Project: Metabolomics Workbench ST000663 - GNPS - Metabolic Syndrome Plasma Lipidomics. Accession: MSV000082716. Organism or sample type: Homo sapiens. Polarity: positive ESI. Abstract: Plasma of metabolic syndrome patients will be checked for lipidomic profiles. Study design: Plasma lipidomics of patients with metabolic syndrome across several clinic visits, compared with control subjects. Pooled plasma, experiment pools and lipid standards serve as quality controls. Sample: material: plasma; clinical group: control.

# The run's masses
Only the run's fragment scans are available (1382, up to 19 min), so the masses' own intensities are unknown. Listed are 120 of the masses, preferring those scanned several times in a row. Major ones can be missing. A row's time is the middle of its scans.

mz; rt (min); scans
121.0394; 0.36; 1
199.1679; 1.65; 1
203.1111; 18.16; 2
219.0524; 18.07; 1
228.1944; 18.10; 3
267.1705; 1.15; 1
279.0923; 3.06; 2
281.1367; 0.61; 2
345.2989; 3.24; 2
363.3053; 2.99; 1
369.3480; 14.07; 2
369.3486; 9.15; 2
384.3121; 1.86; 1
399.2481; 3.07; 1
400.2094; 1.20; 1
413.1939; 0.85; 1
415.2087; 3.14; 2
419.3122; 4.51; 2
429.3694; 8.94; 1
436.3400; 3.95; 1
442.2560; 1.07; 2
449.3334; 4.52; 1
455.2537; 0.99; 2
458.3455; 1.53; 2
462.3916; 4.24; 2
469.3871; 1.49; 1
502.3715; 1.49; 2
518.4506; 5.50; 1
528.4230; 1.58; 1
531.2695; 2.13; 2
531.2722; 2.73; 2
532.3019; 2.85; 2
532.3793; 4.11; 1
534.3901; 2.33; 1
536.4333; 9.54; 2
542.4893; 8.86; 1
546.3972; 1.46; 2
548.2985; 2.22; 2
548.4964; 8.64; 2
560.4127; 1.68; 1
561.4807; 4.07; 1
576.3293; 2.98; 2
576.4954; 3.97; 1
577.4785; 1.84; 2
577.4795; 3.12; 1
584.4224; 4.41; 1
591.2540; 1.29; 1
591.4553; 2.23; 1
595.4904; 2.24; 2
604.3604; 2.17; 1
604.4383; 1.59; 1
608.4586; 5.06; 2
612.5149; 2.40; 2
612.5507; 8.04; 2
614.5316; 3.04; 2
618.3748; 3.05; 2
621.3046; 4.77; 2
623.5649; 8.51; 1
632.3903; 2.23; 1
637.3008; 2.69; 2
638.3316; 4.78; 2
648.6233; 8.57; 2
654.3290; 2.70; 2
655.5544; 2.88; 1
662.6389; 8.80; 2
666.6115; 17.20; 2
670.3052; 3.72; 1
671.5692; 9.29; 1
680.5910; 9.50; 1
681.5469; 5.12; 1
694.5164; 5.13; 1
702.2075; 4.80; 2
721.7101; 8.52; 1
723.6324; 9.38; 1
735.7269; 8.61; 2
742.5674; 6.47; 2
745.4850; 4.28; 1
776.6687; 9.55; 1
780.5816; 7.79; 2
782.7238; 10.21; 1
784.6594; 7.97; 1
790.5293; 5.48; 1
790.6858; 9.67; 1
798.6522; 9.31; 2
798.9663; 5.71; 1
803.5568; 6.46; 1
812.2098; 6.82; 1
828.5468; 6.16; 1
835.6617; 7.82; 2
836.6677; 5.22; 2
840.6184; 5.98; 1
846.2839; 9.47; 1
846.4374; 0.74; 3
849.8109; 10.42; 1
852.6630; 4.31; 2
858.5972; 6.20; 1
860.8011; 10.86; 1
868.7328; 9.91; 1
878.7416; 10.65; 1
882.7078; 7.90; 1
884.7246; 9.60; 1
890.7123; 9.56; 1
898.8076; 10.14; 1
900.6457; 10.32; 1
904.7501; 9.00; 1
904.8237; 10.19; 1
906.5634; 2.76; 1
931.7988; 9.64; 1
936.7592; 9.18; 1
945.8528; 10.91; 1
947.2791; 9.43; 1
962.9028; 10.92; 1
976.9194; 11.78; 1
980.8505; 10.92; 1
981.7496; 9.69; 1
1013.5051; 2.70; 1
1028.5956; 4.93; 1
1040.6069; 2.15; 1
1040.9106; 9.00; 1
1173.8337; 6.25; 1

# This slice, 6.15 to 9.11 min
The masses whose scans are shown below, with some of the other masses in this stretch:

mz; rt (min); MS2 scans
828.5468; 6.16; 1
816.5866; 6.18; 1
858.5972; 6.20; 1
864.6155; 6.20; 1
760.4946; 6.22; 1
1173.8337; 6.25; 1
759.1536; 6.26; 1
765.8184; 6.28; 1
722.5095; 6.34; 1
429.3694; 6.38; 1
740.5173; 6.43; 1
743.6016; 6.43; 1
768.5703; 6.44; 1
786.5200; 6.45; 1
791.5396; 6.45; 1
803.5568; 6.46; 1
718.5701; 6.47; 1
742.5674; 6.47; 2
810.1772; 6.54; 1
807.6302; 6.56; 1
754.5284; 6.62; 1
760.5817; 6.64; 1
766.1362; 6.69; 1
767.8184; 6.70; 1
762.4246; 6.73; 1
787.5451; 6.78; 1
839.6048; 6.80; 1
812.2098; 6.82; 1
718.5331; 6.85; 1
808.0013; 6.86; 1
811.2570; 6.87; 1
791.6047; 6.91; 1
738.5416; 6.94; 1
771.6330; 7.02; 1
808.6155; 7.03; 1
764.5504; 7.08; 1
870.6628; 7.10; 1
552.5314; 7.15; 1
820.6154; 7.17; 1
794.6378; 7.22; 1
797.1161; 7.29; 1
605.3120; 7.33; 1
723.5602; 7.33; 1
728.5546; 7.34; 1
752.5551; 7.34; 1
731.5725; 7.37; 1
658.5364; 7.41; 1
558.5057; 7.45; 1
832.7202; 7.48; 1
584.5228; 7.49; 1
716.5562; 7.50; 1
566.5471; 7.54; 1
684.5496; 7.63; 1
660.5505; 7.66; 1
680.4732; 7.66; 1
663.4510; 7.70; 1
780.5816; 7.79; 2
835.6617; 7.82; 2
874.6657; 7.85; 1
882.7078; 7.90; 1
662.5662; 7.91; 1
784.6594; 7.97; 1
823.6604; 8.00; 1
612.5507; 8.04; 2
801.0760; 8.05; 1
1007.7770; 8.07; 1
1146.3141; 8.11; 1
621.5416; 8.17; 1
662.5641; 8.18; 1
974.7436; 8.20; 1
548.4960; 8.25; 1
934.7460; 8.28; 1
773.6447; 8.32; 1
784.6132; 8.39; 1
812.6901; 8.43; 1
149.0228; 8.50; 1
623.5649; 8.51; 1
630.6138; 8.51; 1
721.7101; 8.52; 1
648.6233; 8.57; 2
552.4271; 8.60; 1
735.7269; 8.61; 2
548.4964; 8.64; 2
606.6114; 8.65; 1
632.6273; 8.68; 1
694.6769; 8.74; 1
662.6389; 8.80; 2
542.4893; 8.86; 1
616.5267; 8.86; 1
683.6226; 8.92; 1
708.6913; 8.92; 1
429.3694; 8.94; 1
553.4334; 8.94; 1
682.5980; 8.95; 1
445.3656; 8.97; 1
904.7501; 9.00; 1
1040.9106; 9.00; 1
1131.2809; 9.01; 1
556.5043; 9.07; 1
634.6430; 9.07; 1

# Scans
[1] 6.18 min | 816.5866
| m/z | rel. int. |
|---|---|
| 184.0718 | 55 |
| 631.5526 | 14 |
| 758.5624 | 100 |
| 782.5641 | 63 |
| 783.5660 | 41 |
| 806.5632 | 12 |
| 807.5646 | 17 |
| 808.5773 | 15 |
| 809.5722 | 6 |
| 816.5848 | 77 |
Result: [M+H]+ of PC O-40:8, C48H82NO7P (rule-based lipid annotation). Only the total of carbons and double bonds is known.
Peak assignments: 184.0718 C5H15NO4P+ | 758.5624 C46H79O6P+• | 782.5641 C48H79O6P+• | 816.5848 C48H83NO7P+ (precursor)

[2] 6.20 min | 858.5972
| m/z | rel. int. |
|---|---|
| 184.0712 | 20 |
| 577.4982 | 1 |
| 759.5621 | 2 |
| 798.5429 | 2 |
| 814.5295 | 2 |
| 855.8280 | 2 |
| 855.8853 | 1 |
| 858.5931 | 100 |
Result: Fragments are those of a phosphatidylcholine. Mass fits PC 42:8, C50H84NO8P, as [M+H]+.
Peak assignments: 798.5429 C47H77NO7P+ (loss of C3H8O) | 858.5931 C50H85NO8P+ (precursor)

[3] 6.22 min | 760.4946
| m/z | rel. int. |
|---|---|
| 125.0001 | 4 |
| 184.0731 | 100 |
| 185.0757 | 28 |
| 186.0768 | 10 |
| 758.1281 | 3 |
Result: Tentative composition C40H77KNNaO6P+. Another ion of the same compound would help confirm this.

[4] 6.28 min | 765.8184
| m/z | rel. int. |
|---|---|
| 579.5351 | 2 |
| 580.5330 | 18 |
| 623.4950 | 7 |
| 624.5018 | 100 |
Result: Tentative composition C51H106NO2+. What was isolated is the M+1 isotope of that ion.

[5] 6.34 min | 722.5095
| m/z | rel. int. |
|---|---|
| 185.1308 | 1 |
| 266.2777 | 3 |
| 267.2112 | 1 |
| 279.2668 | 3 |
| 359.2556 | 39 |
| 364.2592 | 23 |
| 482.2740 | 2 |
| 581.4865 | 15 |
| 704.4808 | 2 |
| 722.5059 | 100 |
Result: Likely formula C41H72NO7P ([M+H]+, ion C41H73NO7P+). Class: Glycerophospholipids.
Peak assignments: 279.2668 C19H35O+ | 359.2556 C23H35O3+ | 364.2592 C18H39NO4P+ | 722.5059 C41H73NO7P+ (precursor)

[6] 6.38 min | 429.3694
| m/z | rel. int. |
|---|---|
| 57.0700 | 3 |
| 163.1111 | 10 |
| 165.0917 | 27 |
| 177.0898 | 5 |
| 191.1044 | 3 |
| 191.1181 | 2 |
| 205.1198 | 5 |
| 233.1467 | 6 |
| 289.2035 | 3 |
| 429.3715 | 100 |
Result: Composition C29H49O2+; not identified further. Class: Prenol lipids.
Ranked candidates for C29H48O2 [M+H]+: 26% Cc1c(C)c2c(c(C)c1O)CCC(C)(C=CCC(C)CCCC(C)CCCC(C)C)O2 | 74% something else
Peak assignments: 57.0700 C4H9+ | 163.1111 C11H15O+ | 165.0917 C10H13O2+ | 177.0898 C11H13O2+ | 429.3715 C29H49O2+ (precursor)

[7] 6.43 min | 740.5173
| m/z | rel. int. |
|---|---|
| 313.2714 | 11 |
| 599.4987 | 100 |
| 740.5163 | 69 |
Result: Level 3: PE 36:4 | C41H74NO8P | [M+H]+. Sum composition; the individual chains are not resolved.
Peak assignments: 313.2714 C19H37O3+ | 599.4987 C39H67O4+ | 740.5163 C41H75NO8P+ (precursor)

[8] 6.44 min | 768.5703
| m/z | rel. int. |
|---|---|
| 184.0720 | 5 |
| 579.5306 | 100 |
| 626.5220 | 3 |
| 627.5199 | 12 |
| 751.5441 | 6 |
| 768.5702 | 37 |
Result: Lipid: PG 34:0 (C40H79O10P, [M+NH4]+). Sum composition; the individual chains are not resolved.
Peak assignments: 579.5306 C37H71O4+ | 627.5199 C37H71O7+ | 751.5441 C40H80O10P+ (loss of NH3) | 768.5702 C40H83NO10P+ (precursor)

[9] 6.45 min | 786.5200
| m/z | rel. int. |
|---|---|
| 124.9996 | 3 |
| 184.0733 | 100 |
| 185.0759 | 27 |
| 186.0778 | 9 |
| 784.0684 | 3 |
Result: Tentative composition C40H78NNaO10P+. Another ion of the same compound would help confirm this.

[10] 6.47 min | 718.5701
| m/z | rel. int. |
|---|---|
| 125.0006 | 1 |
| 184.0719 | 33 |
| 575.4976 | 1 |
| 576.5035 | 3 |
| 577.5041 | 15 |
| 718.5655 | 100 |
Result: [M+H]+ of PC O-32:1, C40H80NO7P (rule-based lipid annotation). Sum composition; the individual chains are not resolved.
Peak assignments: 184.0719 C5H15NO4P+ | 718.5655 C40H81NO7P+ (precursor)

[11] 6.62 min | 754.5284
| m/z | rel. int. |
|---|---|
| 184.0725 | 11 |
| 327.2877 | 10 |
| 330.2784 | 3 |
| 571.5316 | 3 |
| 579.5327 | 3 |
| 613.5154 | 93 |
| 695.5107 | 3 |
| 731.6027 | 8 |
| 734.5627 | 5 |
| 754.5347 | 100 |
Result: Composition C42H77NO8P+; not identified further. Class: Glycerophospholipids.
Peak assignments: 184.0725 C5H15NO4P+ | 327.2877 C20H39O3+ | 613.5154 C40H69O4+ | 754.5347 C42H77NO8P+ (precursor)

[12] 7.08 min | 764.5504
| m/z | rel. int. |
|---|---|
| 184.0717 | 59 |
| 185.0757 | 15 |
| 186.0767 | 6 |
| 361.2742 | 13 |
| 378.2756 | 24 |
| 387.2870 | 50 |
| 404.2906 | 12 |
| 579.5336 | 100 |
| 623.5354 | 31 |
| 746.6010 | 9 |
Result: Tentative composition C44H79NO7P+. This scan alone may not settle the call.
Peak assignments: 184.0717 C5H15NO4P+ | 361.2742 C23H37O3+ | 387.2870 C25H39O3+ | 404.2906 C21H43NO4P+ | 579.5336 C37H71O4+

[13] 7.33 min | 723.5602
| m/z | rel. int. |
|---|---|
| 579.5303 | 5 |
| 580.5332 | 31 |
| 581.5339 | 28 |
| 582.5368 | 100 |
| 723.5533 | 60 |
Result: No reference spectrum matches. Candidate ion formulas, none certain: C38H80N2O8P+ 0.13.

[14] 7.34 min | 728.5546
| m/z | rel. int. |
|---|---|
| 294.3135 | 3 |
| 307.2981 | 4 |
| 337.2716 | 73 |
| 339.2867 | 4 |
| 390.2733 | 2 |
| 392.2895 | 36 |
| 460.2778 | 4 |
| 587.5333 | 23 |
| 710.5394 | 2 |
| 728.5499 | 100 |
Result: C41H78NO7P, seen as [M+H]+: PE O-36:3.
Peak assignments: 294.3135 C20H40N+ | 307.2981 C21H39O+ | 337.2716 C21H37O3+ | 339.2867 C21H39O3+ | 392.2895 C20H43NO4P+ | 728.5499 C41H79NO7P+ (precursor)

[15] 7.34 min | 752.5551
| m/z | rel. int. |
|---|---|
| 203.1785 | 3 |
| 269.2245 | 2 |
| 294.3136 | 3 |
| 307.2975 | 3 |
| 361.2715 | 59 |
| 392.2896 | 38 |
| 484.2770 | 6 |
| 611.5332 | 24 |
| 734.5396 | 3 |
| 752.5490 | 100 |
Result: Tentative: PE O-38:5 (C43H78NO7P, [M+H]+). Only the total of carbons and double bonds is known.
Peak assignments: 203.1785 C15H23+ | 269.2245 C20H29+ | 294.3136 C20H40N+ | 307.2975 C21H39O+ | 361.2715 C23H37O3+ | 392.2896 C20H43NO4P+ | 752.5490 C43H79NO7P+ (precursor)

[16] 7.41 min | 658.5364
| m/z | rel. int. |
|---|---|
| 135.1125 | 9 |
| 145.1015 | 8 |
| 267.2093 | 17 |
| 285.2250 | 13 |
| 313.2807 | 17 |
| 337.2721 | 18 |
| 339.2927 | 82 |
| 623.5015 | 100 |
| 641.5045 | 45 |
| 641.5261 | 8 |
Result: Composition C41H72NO5+; not identified further.
Peak assignments: 145.1015 C11H13+ | 267.2093 C20H27+ | 337.2721 C21H37O3+ | 339.2927 C24H37N+• | 623.5015 C41H67O4+ (loss of H2O + NH3)

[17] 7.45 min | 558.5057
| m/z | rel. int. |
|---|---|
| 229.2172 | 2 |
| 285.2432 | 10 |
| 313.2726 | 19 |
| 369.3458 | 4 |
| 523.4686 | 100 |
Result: Tentative composition C33H68NO5+.
Peak assignments: 285.2432 C17H33O3+ | 313.2726 C19H37O3+ | 523.4686 C33H63O4+ (loss of H2O + NH3)

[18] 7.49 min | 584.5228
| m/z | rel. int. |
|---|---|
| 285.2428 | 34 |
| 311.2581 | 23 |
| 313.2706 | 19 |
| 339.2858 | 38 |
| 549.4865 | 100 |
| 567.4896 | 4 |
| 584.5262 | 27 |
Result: Level 3: DG 32:1 | C35H66O5 | [M+NH4]+. Only the total of carbons and double bonds is known.
Peak assignments: 285.2428 C17H33O3+ | 311.2581 C19H35O3+ | 549.4865 C35H65O4+ (loss of H2O + NH3) | 584.5262 C35H70NO5+ (precursor)

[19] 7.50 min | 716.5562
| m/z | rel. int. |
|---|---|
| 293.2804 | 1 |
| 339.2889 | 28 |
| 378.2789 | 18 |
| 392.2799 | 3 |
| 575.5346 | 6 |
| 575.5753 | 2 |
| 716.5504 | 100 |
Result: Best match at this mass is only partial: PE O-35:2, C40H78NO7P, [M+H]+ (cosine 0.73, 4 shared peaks). No confident formula.

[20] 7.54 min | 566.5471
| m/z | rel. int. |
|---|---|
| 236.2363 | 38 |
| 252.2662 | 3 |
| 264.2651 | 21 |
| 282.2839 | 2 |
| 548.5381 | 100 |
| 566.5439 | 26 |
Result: Likely formula C36H71NO3 ([M+H]+, ion C36H72NO3+). Class: Sphingolipids.
Peak assignments: 236.2363 C16H30N+ | 548.5381 C36H70NO2+ (loss of H2O) | 566.5439 C36H72NO3+ (precursor)

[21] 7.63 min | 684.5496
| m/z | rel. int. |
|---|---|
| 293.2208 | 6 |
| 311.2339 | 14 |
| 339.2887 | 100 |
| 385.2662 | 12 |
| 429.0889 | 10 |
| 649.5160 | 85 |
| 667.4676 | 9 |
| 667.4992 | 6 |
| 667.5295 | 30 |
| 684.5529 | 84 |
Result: Likely formula C43H70O5 ([M+NH4]+, ion C43H74NO5+).
Peak assignments: 311.2339 C22H31O+ | 339.2887 C21H39O3+ | 649.5160 C43H69O4+ (loss of H2O + NH3) | 667.5295 C43H71O5+ (loss of NH3) | 684.5529 C43H74NO5+ (precursor)

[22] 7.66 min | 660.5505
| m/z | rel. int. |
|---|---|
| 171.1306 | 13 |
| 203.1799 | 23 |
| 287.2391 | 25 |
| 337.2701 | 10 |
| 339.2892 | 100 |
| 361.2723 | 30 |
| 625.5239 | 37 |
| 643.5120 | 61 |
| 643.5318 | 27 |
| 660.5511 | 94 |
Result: Composition C41H74NO5+; not identified further. Class: Glycerolipids.
Peak assignments: 203.1799 C15H23+ | 339.2892 C21H39O3+ | 361.2723 C23H37O3+ | 643.5318 C41H71O5+ (loss of NH3) | 660.5511 C41H74NO5+ (precursor)

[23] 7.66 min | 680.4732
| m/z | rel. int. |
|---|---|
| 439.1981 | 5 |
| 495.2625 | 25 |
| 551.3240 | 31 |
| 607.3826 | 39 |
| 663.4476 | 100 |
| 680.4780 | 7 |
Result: [M+NH4]+ of C42H63O4P; probably Tris(2,4-di-tert-butylphenyl)phosphate, CC(C)(C)c1ccc(OP(=O)(Oc2ccc(C(C)(C)C)cc2C(C)(C)C)Oc2ccc(C(C)(C)C)cc2C(C)(C)C)c(C(C)(C)C)c1 or a near isomer. Class: Organic phosphoric acids and derivatives.
Ranked candidates for C42H63O4P [M+NH4]+: 39% Tris(2,4-di-tert-butylphenyl)phosphate, CC(C)(C)c1ccc(OP(=O)(Oc2ccc(C(C)(C)C)cc2C(C)(C)C)Oc2ccc(C(C)(C)C)cc2C(C)(C)C)c(C(C)(C)C)c1 | 4% tris(3,5-ditert-butylphenyl) phosphate, CC(C)(C)c1cc(OP(=O)(Oc2cc(C(C)(C)C)cc(C(C)(C)C)c2)Oc2cc(C(C)(C)C)cc(C(C)(C)C)c2)cc(C(C)(C)C)c1 | 57% something else
Peak assignments: 495.2625 C30H40O4P+ | 551.3240 C34H48O4P+ | 663.4476 C42H64O4P+ (loss of NH3) | 680.4780 C42H67NO4P+ (precursor)

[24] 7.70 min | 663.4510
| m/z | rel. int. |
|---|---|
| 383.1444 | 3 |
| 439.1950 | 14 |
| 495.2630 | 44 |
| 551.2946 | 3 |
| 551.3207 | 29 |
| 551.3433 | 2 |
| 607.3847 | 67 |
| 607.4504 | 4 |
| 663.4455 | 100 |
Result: Appears at about the same time as scan 23, and together they fit one molecule, C42H63O4P, as [M+NH4]+ there and [M+H]+ here. The ion is then C42H64O4P+.
Peak assignments: 495.2630 C30H40O4P+ | 663.4455 C42H64O4P+ (precursor)

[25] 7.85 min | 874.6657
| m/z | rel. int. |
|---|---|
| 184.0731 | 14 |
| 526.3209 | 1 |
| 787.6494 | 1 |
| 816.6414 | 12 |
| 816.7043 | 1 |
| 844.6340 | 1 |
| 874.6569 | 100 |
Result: Level 3: PC O-44:7 | C52H92NO7P | [M+H]+.
Peak assignments: 184.0731 C5H15NO4P+ | 816.6414 C50H89O6P+• | 874.6569 C52H93NO7P+ (precursor)

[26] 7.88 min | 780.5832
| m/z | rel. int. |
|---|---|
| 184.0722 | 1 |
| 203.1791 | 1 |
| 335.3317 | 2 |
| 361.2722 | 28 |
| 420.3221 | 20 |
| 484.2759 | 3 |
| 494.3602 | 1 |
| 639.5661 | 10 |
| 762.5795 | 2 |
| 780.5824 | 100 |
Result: Likely formula C45H82NO7P ([M+H]+, ion C45H83NO7P+). Class: Glycerophospholipids.
Peak assignments: 335.3317 C23H43O+ | 361.2722 C23H37O3+ | 639.5661 C43H75O3+ | 762.5795 C45H81NO6P+ (loss of H2O) | 780.5824 C45H83NO7P+ (precursor)

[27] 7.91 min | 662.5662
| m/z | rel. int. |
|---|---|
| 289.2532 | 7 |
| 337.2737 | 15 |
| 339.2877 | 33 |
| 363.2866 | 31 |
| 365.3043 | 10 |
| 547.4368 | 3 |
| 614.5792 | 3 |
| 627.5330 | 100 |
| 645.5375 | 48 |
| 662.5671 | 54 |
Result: Level 3: DG 38:4 | C41H72O5 | [M+NH4]+.
Peak assignments: 289.2532 C20H33O+ | 337.2737 C21H37O3+ | 339.2877 C21H39O3+ | 363.2866 C23H39O3+ | 365.3043 C23H41O3+ | 627.5330 C41H71O4+ (loss of H2O + NH3) | 662.5671 C41H76NO5+ (precursor)

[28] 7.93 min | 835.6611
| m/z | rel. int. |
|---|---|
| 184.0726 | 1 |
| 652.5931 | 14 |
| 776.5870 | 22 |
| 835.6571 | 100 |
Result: Lipid SM 42:2;O2 (C47H93N2O6P, [M+Na]+); chains and positions are not fixed.
Peak assignments: 776.5870 C44H84NNaO6P+ (loss of C3H9N) | 835.6571 C47H93N2NaO6P+ (precursor)

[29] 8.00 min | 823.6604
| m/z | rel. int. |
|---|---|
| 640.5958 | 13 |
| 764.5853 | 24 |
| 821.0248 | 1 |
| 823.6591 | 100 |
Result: Lipid SM 41:1;O2 (C46H93N2O6P, [M+Na]+); chains and positions are not fixed.
Peak assignments: 764.5853 C43H84NNaO6P+ (loss of C3H9N) | 823.6591 C46H93N2NaO6P+ (precursor)

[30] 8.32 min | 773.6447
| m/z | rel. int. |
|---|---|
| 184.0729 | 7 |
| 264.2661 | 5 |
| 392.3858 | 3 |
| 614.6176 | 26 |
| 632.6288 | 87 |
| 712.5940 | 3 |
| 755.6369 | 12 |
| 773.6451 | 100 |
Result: Composition C44H90N2O6P+; not identified further. Class: Organic phosphoric acids and derivatives.
Peak assignments: 184.0729 C5H15NO4P+ | 264.2661 C18H34N+ | 614.6176 C42H80NO+ | 632.6288 C42H82NO2+ | 755.6369 C44H88N2O5P+ (loss of H2O) | 773.6451 C44H90N2O6P+ (precursor)

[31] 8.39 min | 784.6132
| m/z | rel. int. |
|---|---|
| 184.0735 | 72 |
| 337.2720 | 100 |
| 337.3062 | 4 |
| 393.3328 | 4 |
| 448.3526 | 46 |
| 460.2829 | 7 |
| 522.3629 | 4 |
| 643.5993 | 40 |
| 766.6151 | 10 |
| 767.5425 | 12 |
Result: Composition C45H87NO7P+; not identified further. Class: Glycerophospholipids.
Peak assignments: 184.0735 C5H15NO4P+ | 337.2720 C21H37O3+ | 448.3526 C24H51NO4P+ | 460.2829 C23H43NO6P+ | 643.5993 C43H79O3+

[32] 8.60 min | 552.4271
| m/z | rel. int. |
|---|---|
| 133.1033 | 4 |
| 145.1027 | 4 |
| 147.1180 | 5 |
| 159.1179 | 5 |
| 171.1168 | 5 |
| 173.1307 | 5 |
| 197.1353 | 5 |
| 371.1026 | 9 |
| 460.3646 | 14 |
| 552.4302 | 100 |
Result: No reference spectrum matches. No confident formula. Small ions: 171.1168 C13H15+.

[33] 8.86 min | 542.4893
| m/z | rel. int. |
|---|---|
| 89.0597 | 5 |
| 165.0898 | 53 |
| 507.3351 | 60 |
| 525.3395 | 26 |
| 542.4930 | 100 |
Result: Composition C36H64NO2+; not identified further. This scan alone may not settle the call.

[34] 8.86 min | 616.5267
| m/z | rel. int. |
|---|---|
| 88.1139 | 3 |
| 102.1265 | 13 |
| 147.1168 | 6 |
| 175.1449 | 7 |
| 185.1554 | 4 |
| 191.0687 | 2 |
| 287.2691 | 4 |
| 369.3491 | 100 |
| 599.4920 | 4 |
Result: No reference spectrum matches. No confident formula. Small ions: 147.1168 C11H15+, 102.1265 C6H16N+.

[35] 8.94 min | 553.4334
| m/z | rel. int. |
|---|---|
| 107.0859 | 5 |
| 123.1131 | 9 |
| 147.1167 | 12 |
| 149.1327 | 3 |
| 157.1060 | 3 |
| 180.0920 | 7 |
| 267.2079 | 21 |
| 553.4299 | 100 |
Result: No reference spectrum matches. No confident formula. Small ions: 149.1327 C11H17+, 147.1167 C11H15+, 107.0859 C8H11+.

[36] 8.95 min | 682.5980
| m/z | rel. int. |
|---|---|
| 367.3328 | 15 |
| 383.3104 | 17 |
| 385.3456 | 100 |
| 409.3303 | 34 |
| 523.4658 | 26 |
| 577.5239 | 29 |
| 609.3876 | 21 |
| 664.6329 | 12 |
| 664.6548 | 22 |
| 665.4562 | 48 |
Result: Tentative composition C41H80NO6+. This scan alone may not settle the call.

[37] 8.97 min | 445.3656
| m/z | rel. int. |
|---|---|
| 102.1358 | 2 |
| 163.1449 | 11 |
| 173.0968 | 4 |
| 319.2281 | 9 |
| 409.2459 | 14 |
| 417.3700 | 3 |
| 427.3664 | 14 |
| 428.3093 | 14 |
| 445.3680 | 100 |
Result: Tentative composition C29H49O3+. This scan alone may not settle the call.

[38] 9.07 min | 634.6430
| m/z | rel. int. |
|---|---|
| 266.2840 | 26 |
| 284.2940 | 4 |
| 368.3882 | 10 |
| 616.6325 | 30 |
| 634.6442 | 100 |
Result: Composition C42H84NO2+; not identified further.
Peak assignments: 266.2840 C18H36N+ | 284.2940 C18H38NO+ | 368.3882 C24H50NO+ | 634.6442 C42H84NO2+ (precursor)

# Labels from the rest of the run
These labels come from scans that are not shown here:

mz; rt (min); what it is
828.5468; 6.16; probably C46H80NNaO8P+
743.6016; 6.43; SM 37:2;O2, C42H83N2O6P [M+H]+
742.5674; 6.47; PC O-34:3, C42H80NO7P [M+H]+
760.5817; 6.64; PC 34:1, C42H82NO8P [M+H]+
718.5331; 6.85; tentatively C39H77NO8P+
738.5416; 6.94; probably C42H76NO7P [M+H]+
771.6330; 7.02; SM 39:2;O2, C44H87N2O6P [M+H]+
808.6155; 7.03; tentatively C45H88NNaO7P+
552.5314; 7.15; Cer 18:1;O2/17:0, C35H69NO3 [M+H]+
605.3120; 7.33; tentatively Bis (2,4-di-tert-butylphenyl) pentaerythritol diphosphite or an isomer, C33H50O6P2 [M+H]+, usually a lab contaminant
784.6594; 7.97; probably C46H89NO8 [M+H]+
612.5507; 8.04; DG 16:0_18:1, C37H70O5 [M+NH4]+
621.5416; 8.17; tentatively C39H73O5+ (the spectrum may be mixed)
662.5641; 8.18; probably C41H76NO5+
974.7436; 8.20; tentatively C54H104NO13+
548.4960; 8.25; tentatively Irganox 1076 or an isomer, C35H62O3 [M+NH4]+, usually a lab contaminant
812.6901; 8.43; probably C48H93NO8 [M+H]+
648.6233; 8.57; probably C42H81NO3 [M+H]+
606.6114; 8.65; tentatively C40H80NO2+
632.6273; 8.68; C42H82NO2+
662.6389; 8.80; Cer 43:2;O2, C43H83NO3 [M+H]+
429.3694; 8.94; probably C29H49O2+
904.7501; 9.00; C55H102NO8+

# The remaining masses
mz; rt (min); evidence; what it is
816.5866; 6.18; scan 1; PC O-40:8, C48H82NO7P [M+H]+
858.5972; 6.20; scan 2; PC 42:8, C50H84NO8P [M+H]+
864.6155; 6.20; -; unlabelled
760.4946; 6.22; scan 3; tentatively C40H77KNNaO6P+
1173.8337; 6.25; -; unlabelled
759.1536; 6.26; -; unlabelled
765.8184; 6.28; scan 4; perhaps an isotope peak of C51H106NO2+
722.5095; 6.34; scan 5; probably C41H72NO7P [M+H]+
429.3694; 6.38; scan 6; C29H49O2+
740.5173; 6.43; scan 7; PE 36:4, C41H74NO8P [M+H]+
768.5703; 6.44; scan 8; PG 34:0 or its isomer BMP, C40H79O10P [M+NH4]+
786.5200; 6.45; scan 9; tentatively C40H78NNaO10P+
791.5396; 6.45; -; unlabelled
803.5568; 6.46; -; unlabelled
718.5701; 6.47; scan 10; PC O-32:1, C40H80NO7P [M+H]+
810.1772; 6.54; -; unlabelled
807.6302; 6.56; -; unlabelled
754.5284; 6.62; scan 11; C42H77NO8P+
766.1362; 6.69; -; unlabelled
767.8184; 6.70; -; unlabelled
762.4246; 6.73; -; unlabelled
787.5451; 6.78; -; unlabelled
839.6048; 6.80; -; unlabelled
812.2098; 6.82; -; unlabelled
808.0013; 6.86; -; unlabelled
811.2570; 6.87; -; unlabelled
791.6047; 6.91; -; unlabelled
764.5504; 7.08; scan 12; tentatively C44H79NO7P+
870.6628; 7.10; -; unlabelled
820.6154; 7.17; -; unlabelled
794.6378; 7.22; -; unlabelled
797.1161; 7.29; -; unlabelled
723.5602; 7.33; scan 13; unlabelled
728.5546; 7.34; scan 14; putatively PE O-36:3, C41H78NO7P [M+H]+
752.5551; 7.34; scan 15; tentatively PE O-38:5 or an isomer, C43H78NO7P [M+H]+
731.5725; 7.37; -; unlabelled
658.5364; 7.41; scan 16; C41H72NO5+
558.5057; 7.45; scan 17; tentatively C33H68NO5+
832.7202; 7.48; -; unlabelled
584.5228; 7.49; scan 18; DG 32:1, C35H66O5 [M+NH4]+
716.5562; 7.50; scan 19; unlabelled
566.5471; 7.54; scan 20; probably C36H71NO3 [M+H]+
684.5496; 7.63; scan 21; probably C43H70O5 [M+NH4]+
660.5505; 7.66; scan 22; C41H74NO5+
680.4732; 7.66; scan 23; likely Tris(2,4-di-tert-butylphenyl)phosphate or an isomer, C42H63O4P [M+NH4]+, usually a lab contaminant
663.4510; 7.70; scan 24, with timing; probably [M+H]+ of the molecule that gives 680.4732 (likely Tris(2,4-di-tert-butylphenyl)phosphate or an isomer), usually a lab contaminant
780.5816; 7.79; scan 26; probably C45H82NO7P [M+H]+
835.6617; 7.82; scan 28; SM 42:2;O2, C47H93N2O6P [M+Na]+
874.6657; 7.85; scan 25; PC O-44:7, C52H92NO7P [M+H]+
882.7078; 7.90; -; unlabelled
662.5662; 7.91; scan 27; DG 38:4, C41H72O5 [M+NH4]+
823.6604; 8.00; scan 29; SM 41:1;O2, C46H93N2O6P [M+Na]+
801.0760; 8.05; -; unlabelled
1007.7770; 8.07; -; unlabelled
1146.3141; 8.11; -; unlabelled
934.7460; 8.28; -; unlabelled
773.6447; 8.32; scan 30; C44H90N2O6P+
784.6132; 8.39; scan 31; C45H87NO7P+
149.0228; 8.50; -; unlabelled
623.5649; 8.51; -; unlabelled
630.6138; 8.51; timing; probably [M+H-H2O]+ of the molecule that gives 648.6233 (C42H81NO3)
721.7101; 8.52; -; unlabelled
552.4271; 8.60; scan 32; unlabelled
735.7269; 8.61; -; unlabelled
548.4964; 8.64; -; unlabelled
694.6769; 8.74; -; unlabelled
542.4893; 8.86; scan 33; probably C36H64NO2+
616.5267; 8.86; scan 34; unlabelled
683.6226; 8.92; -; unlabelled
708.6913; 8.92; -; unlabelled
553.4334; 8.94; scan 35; unlabelled
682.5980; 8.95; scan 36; tentatively C41H80NO6+
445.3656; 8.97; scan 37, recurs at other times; tentatively C29H49O3+ (perhaps background, or a peak's tail)
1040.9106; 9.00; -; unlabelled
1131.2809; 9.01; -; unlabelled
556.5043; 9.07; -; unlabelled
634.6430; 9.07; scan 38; C42H84NO2+

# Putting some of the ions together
- At 7.66 min, 2 masses probably come from one molecule, likely Tris(2,4-di-tert-butylphenyl)phosphate or an isomer (C42H63O4P), usually a lab contaminant: 680.4732 [M+NH4]+ and 663.4510 [M+H]+.
- At 8.57 min, 2 masses probably come from one molecule, C42H81NO3: 648.6233 [M+H]+ and 630.6138 [M+H-H2O]+.